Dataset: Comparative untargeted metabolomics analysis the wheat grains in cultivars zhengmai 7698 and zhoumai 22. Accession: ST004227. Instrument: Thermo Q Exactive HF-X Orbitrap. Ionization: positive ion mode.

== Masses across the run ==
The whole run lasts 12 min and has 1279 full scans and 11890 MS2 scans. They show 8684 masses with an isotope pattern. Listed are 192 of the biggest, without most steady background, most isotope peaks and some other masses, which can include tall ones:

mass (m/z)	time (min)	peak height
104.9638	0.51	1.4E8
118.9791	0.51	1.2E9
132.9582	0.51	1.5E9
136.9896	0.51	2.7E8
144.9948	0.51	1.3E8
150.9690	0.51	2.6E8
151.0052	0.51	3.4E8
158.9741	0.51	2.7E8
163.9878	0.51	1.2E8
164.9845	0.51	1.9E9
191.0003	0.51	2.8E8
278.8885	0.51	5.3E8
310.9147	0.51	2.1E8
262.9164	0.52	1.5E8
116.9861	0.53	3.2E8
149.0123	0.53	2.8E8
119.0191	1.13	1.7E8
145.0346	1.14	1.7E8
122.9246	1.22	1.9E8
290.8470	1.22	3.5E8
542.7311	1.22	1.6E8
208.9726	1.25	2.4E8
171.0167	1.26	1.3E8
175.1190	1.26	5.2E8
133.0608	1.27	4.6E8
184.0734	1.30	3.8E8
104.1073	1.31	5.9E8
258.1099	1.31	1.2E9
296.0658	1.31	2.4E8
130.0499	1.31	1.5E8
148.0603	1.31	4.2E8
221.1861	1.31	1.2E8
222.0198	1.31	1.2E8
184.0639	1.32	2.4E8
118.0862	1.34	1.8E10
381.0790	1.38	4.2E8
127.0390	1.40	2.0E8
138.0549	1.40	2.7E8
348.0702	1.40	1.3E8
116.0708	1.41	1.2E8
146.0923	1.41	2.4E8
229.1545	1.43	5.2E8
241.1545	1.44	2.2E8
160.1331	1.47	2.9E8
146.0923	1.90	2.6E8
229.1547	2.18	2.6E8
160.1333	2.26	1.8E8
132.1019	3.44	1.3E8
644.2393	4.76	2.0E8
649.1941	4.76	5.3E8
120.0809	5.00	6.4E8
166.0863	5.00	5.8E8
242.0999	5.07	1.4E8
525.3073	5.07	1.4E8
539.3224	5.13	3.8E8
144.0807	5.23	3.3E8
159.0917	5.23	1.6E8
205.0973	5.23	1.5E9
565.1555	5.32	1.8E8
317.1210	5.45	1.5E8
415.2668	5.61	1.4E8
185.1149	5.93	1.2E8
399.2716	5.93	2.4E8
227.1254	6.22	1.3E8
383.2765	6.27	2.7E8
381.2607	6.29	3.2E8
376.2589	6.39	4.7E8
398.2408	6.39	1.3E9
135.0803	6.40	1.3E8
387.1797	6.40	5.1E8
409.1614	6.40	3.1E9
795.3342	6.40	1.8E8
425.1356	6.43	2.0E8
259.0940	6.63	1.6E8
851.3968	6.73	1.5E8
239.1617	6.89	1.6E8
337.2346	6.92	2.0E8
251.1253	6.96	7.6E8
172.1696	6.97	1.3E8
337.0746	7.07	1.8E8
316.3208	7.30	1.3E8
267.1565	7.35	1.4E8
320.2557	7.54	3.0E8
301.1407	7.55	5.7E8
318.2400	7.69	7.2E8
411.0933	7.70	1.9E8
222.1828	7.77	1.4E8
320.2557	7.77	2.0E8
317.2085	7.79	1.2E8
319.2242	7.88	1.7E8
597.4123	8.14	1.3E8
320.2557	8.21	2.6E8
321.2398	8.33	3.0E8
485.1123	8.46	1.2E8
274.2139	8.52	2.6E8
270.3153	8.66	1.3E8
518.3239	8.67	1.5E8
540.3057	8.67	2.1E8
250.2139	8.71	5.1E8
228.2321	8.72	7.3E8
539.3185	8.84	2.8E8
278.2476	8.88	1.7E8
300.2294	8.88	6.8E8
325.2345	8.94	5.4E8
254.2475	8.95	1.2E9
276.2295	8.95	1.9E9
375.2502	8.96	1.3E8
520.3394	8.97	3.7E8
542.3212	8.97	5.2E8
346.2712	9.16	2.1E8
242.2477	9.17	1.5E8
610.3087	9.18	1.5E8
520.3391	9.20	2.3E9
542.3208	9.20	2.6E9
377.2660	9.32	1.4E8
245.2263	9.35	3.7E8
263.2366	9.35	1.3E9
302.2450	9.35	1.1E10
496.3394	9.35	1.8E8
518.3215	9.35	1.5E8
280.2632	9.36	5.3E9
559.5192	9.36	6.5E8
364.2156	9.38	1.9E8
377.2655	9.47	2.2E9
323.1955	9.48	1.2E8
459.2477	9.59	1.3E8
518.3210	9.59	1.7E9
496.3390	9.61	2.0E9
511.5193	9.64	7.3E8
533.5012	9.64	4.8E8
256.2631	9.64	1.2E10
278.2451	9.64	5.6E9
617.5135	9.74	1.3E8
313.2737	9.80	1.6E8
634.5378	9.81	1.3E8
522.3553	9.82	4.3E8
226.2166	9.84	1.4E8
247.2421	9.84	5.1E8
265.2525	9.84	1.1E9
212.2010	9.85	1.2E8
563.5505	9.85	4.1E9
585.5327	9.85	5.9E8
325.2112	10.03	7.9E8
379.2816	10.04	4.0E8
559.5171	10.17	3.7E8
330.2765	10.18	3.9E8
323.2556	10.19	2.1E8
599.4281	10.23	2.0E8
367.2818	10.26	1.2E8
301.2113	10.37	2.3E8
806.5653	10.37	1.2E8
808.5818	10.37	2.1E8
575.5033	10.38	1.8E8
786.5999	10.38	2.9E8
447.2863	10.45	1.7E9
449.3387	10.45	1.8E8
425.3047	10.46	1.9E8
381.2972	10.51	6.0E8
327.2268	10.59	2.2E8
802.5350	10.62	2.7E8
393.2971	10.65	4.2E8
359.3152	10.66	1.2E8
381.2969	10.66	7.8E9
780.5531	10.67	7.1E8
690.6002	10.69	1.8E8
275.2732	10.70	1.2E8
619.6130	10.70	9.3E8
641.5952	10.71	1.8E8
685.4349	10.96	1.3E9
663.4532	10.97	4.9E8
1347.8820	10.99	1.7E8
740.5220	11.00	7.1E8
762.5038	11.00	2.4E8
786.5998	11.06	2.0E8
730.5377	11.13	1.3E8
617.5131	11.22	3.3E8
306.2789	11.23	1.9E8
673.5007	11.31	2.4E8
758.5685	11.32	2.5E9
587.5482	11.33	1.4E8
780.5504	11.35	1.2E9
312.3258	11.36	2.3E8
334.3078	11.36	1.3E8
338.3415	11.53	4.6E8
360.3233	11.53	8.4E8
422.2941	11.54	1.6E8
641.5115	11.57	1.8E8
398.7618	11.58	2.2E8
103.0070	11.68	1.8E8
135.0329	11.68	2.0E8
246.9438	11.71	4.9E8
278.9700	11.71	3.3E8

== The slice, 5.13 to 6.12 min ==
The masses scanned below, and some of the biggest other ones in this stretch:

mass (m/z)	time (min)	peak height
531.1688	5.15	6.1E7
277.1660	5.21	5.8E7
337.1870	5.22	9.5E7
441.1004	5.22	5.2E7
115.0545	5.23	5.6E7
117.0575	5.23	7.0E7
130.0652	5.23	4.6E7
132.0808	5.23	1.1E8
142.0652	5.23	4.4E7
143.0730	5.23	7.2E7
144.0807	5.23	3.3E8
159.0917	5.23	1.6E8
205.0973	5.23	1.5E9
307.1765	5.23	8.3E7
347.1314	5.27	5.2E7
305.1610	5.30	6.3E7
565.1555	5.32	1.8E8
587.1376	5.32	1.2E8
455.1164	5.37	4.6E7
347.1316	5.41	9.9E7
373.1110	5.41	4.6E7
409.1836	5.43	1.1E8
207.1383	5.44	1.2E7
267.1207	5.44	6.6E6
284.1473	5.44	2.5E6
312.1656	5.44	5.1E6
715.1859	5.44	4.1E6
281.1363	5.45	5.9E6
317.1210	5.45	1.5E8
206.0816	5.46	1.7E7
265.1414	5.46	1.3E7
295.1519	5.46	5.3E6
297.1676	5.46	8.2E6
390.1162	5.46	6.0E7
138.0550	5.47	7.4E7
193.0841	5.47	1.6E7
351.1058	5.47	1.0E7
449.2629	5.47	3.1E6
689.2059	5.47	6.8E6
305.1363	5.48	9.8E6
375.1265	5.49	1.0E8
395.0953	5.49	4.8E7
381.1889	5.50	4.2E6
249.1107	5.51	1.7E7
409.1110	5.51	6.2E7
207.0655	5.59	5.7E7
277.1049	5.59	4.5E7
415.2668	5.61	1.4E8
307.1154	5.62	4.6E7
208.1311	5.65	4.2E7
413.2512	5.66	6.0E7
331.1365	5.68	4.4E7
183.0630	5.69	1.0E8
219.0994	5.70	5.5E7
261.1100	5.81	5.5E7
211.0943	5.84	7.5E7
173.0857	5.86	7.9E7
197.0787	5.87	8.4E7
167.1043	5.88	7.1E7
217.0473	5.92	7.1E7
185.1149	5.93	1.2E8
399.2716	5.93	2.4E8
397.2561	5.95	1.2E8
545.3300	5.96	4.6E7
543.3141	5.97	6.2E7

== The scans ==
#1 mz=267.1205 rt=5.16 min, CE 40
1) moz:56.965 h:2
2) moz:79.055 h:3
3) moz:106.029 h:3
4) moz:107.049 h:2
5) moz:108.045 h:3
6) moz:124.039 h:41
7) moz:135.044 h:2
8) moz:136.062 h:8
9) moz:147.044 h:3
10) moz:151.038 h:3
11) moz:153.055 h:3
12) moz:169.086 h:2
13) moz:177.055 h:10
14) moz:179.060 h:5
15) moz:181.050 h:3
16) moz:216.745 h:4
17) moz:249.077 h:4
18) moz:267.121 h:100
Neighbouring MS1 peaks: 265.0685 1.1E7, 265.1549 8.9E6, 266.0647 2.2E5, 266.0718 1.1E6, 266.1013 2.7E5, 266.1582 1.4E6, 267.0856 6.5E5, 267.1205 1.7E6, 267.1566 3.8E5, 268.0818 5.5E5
Low-mass fragments fit 136.062 C5H6N5+, 108.045 C6H6NO+, 79.055 C6H7+. Commonly read as 136.062 (protonated adenine), though other structures fit.

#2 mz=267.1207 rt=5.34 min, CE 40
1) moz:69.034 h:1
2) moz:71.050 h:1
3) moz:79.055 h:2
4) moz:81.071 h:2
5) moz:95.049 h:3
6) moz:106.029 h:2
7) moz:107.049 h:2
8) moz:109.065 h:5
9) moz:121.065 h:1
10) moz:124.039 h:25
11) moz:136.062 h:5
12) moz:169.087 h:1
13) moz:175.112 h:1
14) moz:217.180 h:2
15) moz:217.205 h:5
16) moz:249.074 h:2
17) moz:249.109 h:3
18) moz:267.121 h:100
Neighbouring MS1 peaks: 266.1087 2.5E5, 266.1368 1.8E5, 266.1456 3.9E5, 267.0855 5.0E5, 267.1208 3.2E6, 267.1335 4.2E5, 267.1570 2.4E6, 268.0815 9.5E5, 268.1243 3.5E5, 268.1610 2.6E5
Tentative composition C12H20NaO5+. The call may need more than this one scan. The spectrum may be mixed.

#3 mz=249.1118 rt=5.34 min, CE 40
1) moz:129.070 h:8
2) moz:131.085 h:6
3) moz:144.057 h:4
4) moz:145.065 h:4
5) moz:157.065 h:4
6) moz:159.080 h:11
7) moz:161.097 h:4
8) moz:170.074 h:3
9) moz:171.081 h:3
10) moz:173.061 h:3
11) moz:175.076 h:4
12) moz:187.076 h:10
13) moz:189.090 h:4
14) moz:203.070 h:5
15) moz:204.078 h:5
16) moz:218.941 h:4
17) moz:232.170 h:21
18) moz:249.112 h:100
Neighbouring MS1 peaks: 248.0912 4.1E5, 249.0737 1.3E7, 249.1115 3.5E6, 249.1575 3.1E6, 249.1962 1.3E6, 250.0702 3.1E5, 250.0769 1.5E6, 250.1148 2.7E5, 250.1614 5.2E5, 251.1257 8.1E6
Composition C14H17O4+; not identified further. A better scan would help confirm this. The spectrum may be mixed.
Peak formulas, by exact mass:
129.070: C10H9+
131.085: C10H11+
144.057: C10H8O+•
145.065: C10H9O+
157.065: C11H9O+ loss of C3H8O3
159.080: C11H11O+ loss of C3H6O3
161.097: C11H13O+ loss of C3H4O3
170.074: C12H10O+•
171.081: C12H11O+ loss of C2H6O3
173.061: C11H9O2+ loss of C3H8O2
175.076: C11H11O2+ loss of C3H6O2
187.076: C12H11O2+ loss of C2H6O2
203.070: C12H11O3+ loss of C2H6O
204.078: C12H12O3+•
249.112: C14H17O4+ (precursor)

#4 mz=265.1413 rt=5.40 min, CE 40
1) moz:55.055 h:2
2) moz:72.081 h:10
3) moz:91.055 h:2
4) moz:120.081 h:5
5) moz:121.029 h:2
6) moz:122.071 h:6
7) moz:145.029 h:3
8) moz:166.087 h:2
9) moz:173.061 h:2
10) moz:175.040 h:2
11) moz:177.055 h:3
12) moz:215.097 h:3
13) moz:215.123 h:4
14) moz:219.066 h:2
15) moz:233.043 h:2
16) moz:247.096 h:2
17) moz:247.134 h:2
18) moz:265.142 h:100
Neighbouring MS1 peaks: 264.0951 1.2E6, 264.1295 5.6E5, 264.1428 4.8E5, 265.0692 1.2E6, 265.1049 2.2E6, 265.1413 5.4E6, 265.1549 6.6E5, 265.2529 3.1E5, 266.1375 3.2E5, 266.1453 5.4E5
Low-mass fragments fit 122.071 C6H8N3+, 120.081 C8H10N+, 72.081 C4H10N+, 55.055 C4H7+. Commonly read as 120.081 (phenylalanine immonium), though other structures fit.

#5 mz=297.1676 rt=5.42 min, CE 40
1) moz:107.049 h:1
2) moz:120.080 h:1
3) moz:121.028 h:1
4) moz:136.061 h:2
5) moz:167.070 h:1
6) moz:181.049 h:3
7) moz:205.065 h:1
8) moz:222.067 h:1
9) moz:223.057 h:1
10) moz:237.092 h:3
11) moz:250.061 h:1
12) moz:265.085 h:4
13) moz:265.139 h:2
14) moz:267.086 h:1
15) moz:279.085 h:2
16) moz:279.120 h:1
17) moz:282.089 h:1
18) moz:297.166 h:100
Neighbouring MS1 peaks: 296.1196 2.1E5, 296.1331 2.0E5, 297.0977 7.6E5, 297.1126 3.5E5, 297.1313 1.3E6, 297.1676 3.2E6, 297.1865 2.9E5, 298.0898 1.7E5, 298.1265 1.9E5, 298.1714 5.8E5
Low-mass fragments fit 120.080 C8H10N+. Commonly read as 120.080 (phenylalanine immonium), though other structures fit.

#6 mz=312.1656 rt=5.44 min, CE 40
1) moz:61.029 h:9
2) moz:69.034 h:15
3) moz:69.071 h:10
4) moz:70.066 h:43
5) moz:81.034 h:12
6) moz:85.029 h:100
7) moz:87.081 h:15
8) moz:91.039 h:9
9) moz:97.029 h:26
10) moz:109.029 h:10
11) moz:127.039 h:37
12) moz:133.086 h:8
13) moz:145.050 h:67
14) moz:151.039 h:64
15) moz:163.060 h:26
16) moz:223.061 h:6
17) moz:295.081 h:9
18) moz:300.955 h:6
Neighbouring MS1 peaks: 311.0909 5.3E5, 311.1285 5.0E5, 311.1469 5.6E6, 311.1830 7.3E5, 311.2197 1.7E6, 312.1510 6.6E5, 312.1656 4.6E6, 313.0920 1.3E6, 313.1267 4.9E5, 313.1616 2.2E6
Composition C12H26NO8+; not identified further.
Peak formulas, by exact mass:
61.029: C2H5O2+
69.034: C4H5O+
69.071: C5H9+
81.034: C5H5O+
85.029: C4H5O2+
87.081: C5H11O+
91.039: C3H7O3+
97.029: C5H5O2+
109.029: C6H5O2+
127.039: C6H7O3+
133.086: C6H13O3+
145.050: C6H9O4+
151.039: C8H7O3+
163.060: C6H11O5+

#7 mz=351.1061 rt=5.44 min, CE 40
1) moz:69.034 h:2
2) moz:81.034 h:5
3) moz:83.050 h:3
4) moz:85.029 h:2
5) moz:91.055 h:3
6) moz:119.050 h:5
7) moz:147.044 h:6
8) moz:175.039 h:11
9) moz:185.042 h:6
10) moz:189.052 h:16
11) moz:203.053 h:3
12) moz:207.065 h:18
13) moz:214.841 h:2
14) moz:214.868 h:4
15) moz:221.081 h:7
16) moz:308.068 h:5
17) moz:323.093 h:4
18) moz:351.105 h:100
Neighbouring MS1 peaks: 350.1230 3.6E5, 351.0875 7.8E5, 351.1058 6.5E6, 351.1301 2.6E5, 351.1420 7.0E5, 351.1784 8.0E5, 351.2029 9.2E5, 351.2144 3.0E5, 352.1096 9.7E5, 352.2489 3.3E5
Low-mass fragments fit 91.055 C7H7+, 85.029 C4H5O2+, 83.050 C5H7O+, 81.034 C5H5O+, 69.034 C4H5O+. Commonly read as 91.055 (benzyl or tropylium), though other structures fit. Candidate ion formulas, none certain: C11H20N4O7P+ 0.39.

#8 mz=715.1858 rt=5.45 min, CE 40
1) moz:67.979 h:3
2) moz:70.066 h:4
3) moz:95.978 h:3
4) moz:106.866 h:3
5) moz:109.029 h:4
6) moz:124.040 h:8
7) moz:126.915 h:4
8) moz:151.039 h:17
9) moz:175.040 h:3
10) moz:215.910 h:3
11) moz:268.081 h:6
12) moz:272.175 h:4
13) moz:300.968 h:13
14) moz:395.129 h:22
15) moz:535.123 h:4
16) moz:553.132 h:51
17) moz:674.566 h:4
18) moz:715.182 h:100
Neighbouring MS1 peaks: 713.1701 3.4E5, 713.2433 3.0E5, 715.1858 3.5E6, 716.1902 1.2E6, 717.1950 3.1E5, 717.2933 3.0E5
Precursor loses C6H10O5 to 553.132. Low-mass fragments fit 124.040 C6H6NO2+, 109.029 C6H5O2+, 70.066 C4H8N+.

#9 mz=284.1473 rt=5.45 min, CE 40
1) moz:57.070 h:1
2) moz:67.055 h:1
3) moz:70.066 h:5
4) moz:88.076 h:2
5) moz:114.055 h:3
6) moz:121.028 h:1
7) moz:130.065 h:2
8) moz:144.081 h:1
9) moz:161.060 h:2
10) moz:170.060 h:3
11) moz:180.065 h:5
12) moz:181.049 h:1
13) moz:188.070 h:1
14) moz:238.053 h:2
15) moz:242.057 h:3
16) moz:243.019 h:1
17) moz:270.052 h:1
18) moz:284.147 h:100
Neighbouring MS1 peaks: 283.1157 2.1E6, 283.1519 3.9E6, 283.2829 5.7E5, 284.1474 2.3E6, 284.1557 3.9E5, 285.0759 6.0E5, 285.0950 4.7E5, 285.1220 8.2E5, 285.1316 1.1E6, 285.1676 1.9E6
Low-mass fragments fit 144.081 C10H10N+, 130.065 C9H8N+, 114.055 C5H8NO2+, 88.076 C4H10NO+, 70.066 C4H8N+, 67.055 C5H7+, 57.070 C4H9+. Commonly read as 130.065 (indole methylene), 70.066 (proline immonium), though other structures fit.

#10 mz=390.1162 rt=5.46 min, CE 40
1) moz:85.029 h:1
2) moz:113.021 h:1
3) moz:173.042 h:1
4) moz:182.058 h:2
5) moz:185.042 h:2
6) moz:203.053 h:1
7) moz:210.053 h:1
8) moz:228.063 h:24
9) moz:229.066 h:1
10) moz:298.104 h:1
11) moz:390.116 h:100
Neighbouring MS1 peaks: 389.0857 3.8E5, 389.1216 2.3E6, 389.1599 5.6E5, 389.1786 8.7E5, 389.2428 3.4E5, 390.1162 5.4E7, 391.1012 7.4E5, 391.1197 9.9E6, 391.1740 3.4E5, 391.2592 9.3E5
Ion C17H21NNaO8+, likely [M+Na]+ of C17H21NO8; structure open.
Possible structures for C17H21NO8 [M+Na]+ (probability):
0.17 O=C(O)C(Cc1c[nH]c2ccccc12)OC1OC(CO)C(O)C(O)C1O (in silico)
0.83 not listed
Peak formulas, by exact mass:
182.058: C10H9NNaO+
185.042: C6H10NaO5+
203.053: C6H12NaO6+
210.053: C11H9NNaO2+
228.063: C11H11NNaO3+
390.116: C17H21NNaO8+ (precursor)

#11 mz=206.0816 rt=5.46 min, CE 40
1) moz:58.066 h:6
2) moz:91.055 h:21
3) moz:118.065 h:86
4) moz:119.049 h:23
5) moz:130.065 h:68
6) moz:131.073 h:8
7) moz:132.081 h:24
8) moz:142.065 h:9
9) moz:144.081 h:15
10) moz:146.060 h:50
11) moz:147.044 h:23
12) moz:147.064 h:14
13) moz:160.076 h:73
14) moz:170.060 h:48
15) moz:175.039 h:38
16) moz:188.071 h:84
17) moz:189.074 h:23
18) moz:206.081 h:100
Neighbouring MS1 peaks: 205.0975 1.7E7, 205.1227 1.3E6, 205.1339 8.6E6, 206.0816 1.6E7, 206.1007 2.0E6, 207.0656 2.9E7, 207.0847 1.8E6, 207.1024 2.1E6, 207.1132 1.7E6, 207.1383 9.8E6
Neutral formula C11H11NO3 ([M+H]+); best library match Indolelactic acid, SMILES O=C(O)C(O)Cc1c[nH]c2ccccc12.
Peak formulas, by exact mass:
118.065: C8H8N+ (*c1c[nH]c2ccccc12)
130.065: C9H8N+ indolylmethyl (quinolinium)
132.081: C9H10N+ (*Cc1c[nH]c2ccccc12)
142.065: C10H8N+ loss of CH2O2 + H2O
144.081: C10H10N+ loss of CH2O3
146.060: C9H8NO+ loss of C2H4O2
160.076: C10H10NO+ loss of CH2O2
170.060: C11H8NO+ loss of 2 H2O
188.071: C11H10NO2+ loss of H2O
206.081: C11H12NO3+ (precursor)

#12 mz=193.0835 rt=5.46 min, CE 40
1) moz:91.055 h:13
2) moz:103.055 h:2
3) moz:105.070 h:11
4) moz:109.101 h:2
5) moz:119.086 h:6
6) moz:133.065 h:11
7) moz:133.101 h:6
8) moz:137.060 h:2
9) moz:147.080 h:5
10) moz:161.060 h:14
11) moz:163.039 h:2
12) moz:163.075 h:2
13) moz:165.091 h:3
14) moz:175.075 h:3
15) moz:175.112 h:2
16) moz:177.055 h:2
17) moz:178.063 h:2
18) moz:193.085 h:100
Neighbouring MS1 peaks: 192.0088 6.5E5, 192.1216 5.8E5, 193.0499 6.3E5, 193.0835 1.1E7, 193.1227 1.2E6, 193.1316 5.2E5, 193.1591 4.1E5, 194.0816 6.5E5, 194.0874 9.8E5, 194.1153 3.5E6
Tentative composition C9H14NaO3+. The call may need more than this one scan.
Peak formulas, by exact mass:
91.055: C7H7+
103.055: C8H7+
105.070: C8H9+
109.101: C8H13+ loss of CHNaO3
119.086: C9H11+
133.065: C9H9O+
137.060: C8H9O2+
193.085: C9H14NaO3+ (precursor)

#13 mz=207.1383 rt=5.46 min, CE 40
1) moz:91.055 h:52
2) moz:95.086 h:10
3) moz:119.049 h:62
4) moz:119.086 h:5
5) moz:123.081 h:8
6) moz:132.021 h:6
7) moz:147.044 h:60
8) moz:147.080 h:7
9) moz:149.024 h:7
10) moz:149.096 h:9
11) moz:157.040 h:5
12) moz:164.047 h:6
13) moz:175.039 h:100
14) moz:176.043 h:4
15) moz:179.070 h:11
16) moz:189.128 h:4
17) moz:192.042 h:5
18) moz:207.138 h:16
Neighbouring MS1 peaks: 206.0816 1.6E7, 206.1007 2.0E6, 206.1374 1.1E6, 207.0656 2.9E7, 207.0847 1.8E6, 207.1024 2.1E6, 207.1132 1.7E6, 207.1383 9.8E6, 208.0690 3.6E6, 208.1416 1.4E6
Tentative composition C13H19O2+. A better scan would help confirm this. The spectrum may be mixed.

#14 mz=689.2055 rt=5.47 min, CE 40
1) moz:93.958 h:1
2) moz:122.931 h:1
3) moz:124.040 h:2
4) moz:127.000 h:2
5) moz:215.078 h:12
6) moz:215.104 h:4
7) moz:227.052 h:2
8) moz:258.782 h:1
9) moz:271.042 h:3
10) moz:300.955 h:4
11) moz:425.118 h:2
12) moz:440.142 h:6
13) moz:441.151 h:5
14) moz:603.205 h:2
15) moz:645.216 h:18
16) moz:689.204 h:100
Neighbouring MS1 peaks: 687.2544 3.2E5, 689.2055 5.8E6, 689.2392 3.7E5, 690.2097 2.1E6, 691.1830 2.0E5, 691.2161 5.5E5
Precursor loses CO2 to 645.216, C3H2O3 to 603.205. Low-mass fragments fit 124.040 C6H6NO2+.

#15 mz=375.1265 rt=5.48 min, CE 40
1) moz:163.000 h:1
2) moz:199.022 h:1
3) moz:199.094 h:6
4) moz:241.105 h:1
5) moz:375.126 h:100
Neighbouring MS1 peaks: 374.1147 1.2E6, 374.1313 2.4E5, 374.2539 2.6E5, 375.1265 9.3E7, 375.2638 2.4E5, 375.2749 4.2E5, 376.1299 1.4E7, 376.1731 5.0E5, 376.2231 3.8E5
Ion C14H24NaO10+, likely [M+Na]+ of C14H24O10; structure open.
Peak formulas, by exact mass:
199.022: C6H8NaO6+
199.094: C8H16NaO4+
241.105: C10H18NaO5+
375.126: C14H24NaO10+ (precursor)

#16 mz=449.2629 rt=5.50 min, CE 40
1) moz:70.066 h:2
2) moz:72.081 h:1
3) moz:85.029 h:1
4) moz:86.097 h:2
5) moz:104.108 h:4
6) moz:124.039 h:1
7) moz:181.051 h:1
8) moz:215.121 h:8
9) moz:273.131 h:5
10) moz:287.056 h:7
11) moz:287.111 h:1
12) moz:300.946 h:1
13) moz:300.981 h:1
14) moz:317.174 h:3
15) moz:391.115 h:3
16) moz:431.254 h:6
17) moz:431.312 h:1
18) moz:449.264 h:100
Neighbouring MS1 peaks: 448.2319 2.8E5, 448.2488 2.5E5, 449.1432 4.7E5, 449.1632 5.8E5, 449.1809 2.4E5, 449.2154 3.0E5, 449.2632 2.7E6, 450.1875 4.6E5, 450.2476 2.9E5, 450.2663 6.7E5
Ion C22H38N2NaO6+, likely [M+Na]+ of C22H38N2O6; structure open. Another ion of the same compound would help confirm this.
Peak formulas, by exact mass:
70.066: C4H8N+
72.081: C4H10N+
85.029: C4H5O2+
86.097: C5H12N+
104.108: C5H14NO+
124.039: C6H6NO2+
181.051: C9H9O4+
273.131: C11H22NaO6+
317.174: C17H26NaO4+
431.254: C22H36N2NaO5+ loss of H2O
449.264: C22H38N2NaO6+ (precursor)

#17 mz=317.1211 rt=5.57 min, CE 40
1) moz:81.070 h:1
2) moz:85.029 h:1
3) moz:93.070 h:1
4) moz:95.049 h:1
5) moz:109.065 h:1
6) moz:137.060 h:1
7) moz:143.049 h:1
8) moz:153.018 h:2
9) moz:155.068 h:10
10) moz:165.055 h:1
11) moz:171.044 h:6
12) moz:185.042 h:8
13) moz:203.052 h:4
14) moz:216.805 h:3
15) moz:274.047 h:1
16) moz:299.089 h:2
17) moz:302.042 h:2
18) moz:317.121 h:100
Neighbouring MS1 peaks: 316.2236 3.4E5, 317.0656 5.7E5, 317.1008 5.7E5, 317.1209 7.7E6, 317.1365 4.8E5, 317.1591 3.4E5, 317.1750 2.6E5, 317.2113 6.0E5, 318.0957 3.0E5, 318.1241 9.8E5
Ion C12H22NaO8+, likely [M+Na]+ of C12H22O8; structure open. A better scan would help confirm this.
Peak formulas, by exact mass:
81.070: C6H9+
85.029: C4H5O2+
93.070: C7H9+
95.049: C6H7O+
109.065: C7H9O+
137.060: C8H9O2+
143.049: C10H7O+
153.018: C7H5O4+
155.068: C6H12NaO3+
165.055: C9H9O3+
171.044: C11H7O2+
185.042: C6H10NaO5+
203.052: C6H12NaO6+
317.121: C12H22NaO8+ (precursor)

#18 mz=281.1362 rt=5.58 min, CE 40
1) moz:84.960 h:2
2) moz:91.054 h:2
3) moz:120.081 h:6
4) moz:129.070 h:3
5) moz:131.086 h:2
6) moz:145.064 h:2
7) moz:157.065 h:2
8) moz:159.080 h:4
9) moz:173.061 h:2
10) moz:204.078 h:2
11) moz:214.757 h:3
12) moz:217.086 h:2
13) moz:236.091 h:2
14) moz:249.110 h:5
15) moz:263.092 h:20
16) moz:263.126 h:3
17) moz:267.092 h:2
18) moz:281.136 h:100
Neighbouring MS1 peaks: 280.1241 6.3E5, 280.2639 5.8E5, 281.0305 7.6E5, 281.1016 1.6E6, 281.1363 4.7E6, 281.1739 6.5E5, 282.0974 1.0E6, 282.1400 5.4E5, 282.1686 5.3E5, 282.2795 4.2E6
Precursor loses H2O to 263.126, CH4O to 249.110. Low-mass fragments fit 131.086 C10H11+, 129.070 C10H9+, 120.081 C8H10N+, 91.054 C7H7+. Commonly read as 120.081 (phenylalanine immonium), though other structures fit.

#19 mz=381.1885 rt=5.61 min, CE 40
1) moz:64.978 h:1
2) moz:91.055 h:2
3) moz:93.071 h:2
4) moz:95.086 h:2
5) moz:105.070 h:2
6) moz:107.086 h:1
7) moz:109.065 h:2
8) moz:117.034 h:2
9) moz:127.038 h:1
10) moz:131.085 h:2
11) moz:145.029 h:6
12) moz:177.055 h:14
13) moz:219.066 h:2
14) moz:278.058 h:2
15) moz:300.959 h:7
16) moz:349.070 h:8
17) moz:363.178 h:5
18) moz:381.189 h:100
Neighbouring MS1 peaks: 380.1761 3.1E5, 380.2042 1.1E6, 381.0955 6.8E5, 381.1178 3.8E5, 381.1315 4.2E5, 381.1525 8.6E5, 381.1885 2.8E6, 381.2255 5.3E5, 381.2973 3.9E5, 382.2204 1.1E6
Precursor loses H2O to 363.178. Low-mass fragments fit 131.085 C10H11+, 109.065 C7H9O+, 107.086 C8H11+, 105.070 C8H9+, 95.086 C7H11+, 93.071 C7H9+, 91.055 C7H7+. The spectrum may be mixed.

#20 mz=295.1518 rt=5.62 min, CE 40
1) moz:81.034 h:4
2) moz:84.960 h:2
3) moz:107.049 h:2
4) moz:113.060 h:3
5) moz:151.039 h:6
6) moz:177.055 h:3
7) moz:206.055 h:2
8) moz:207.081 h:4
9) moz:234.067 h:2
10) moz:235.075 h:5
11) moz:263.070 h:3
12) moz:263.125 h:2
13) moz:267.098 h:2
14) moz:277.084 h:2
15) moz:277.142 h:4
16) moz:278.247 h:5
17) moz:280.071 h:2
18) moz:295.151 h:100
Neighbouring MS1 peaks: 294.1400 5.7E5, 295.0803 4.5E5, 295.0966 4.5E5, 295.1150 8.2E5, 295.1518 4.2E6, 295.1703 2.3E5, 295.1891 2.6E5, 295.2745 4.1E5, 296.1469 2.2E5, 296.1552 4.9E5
Precursor loses H2O to 277.142, CH4O to 263.125. Low-mass fragments fit 81.034 C5H5O+.

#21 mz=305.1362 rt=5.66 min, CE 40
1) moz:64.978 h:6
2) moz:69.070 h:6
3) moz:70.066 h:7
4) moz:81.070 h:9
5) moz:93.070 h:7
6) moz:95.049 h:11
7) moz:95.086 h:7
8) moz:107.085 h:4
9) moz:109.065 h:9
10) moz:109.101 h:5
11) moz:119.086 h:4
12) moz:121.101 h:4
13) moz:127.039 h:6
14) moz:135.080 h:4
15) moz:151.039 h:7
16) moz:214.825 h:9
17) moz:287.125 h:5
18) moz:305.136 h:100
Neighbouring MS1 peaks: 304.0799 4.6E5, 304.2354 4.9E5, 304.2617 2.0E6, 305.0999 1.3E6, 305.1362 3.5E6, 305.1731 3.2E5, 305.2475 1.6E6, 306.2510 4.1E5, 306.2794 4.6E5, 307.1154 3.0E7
Low-mass fragments fit 121.101 C9H13+, 119.086 C9H11+, 109.101 C8H13+, 109.065 C7H9O+, 107.085 C8H11+, 95.086 C7H11+, 95.049 C6H7O+, 93.070 C7H9+, 81.070 C6H9+, 70.066 C4H8N+, 69.070 C5H9+. Commonly read as 70.066 (proline immonium), though other structures fit. The spectrum may be mixed.

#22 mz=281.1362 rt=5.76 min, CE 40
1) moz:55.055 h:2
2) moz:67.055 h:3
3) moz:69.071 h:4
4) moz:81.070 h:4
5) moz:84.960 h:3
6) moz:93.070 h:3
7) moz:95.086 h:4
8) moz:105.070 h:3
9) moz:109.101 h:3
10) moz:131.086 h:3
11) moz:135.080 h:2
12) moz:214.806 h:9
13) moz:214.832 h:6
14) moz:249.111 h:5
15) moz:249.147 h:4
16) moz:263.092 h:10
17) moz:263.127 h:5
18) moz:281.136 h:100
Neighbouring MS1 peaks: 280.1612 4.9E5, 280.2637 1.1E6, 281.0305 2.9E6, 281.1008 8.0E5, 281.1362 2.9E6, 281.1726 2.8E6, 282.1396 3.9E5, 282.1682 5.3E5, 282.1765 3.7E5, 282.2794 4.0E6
Tentative composition C13H22NaO5+. The call may need more than this one scan. The spectrum may be mixed.
Peak formulas, by exact mass:
55.055: C4H7+
67.055: C5H7+
69.071: C5H9+
81.070: C6H9+
93.070: C7H9+
95.086: C7H11+
105.070: C8H9+
109.101: C8H13+
131.086: C10H11+
135.080: C9H11O+
249.111: C12H18NaO4+ loss of CH4O
263.127: C13H20NaO4+ loss of H2O
281.136: C13H22NaO5+ (precursor)

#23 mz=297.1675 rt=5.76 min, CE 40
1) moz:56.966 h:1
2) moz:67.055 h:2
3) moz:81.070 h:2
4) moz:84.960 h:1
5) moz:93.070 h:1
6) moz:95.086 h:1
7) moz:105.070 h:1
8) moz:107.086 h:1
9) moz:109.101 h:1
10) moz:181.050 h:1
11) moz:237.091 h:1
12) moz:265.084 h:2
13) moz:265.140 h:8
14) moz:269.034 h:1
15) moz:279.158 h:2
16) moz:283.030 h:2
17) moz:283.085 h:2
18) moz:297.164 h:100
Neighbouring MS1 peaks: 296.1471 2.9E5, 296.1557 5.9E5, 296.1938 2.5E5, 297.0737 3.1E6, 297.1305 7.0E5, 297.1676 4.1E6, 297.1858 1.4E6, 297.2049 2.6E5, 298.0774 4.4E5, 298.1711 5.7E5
Low-mass fragments fit 109.101 C8H13+, 107.086 C8H11+, 105.070 C8H9+, 95.086 C7H11+, 93.070 C7H9+, 81.070 C6H9+, 67.055 C5H7+. Candidate ion formulas, none certain: C12H29N2O2S2+ 0.24. The spectrum may be mixed.

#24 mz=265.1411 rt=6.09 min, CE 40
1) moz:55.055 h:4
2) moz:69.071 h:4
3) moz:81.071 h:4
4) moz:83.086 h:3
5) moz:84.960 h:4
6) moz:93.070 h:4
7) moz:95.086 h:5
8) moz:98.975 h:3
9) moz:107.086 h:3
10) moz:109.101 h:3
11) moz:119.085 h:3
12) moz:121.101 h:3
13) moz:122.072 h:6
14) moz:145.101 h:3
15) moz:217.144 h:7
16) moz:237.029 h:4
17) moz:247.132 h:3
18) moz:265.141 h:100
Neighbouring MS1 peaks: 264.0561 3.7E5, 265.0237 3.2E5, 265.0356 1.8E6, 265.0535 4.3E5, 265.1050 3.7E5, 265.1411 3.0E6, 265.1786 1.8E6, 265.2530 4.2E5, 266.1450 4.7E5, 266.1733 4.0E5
Ion C13H22NaO4+, likely [M+Na]+ of C13H22O4; structure open. A better scan would help confirm this. The spectrum may be mixed.
Peak formulas, by exact mass:
55.055: C4H7+
69.071: C5H9+
81.071: C6H9+
83.086: C6H11+
93.070: C7H9+
95.086: C7H11+
107.086: C8H11+
109.101: C8H13+
119.085: C9H11+
121.101: C9H13+
145.101: C11H13+
217.144: C11H21O4+ loss of C2HNa
247.132: C13H20NaO3+ loss of H2O
265.141: C13H22NaO4+ (precursor)

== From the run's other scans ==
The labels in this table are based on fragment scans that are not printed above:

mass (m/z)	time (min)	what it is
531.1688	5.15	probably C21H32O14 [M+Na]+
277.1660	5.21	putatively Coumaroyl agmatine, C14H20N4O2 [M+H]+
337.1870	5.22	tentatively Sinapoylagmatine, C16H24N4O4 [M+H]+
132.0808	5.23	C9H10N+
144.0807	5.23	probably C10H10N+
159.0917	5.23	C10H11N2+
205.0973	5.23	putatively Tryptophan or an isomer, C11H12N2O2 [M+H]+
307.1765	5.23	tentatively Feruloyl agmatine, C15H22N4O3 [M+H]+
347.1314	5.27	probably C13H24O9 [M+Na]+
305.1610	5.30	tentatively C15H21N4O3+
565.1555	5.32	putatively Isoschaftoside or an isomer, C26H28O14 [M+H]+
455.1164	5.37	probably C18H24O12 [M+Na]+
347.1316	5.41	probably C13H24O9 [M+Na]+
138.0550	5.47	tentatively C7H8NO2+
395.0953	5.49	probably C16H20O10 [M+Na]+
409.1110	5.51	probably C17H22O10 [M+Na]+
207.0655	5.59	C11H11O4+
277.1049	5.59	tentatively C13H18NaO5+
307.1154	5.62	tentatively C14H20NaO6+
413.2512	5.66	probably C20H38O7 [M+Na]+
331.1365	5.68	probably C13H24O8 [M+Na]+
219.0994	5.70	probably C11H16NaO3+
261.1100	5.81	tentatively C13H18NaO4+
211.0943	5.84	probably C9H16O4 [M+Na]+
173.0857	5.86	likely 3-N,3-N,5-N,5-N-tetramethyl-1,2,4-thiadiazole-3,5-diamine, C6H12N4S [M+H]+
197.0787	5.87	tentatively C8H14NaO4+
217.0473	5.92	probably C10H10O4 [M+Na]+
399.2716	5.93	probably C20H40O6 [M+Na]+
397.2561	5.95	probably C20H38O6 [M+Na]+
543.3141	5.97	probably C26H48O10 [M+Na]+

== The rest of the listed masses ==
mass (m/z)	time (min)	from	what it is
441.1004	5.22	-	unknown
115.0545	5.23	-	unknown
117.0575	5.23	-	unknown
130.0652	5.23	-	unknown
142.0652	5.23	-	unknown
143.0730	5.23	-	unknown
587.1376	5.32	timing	probably [M+Na]+ of the molecule that gives 565.1555 (putatively Isoschaftoside or an isomer)
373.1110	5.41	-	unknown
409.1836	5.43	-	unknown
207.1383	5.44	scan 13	tentatively C13H19O2+ (the spectrum may be mixed)
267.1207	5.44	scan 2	tentatively C12H20NaO5+ (the spectrum may be mixed)
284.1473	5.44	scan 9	unknown
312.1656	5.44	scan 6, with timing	probably [M+NH4]+ of the molecule that gives 317.1210 (C12H22O8)
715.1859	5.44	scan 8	unknown
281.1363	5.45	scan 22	tentatively C13H22NaO5+ (the spectrum may be mixed)
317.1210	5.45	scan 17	probably C12H22O8 [M+Na]+
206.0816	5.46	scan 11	putatively Indolelactic acid, C11H11NO3 [M+H]+
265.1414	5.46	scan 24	probably C13H22O4 [M+Na]+ (the spectrum may be mixed)
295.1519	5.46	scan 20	unknown
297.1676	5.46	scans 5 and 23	unknown
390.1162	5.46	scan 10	probably C17H21NO8 [M+Na]+
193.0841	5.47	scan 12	tentatively C9H14NaO3+
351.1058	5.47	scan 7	unknown
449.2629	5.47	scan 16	probably C22H38N2O6 [M+Na]+
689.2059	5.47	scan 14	unknown
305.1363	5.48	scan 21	unknown
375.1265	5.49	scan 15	probably C14H24O10 [M+Na]+
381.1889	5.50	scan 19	unknown
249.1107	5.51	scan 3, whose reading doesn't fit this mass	unknown
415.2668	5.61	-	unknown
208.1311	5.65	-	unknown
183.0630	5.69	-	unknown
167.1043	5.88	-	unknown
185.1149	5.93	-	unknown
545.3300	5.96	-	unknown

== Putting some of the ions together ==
- At 5.32 min, 2 masses probably come from one molecule, putatively Isoschaftoside or an isomer (C26H28O14): 565.1555 [M+H]+ and 587.1376 [M+Na]+.
- At 5.45 min, 2 masses probably come from one molecule, C12H22O8: 317.1210 [M+Na]+ and 312.1656 [M+NH4]+.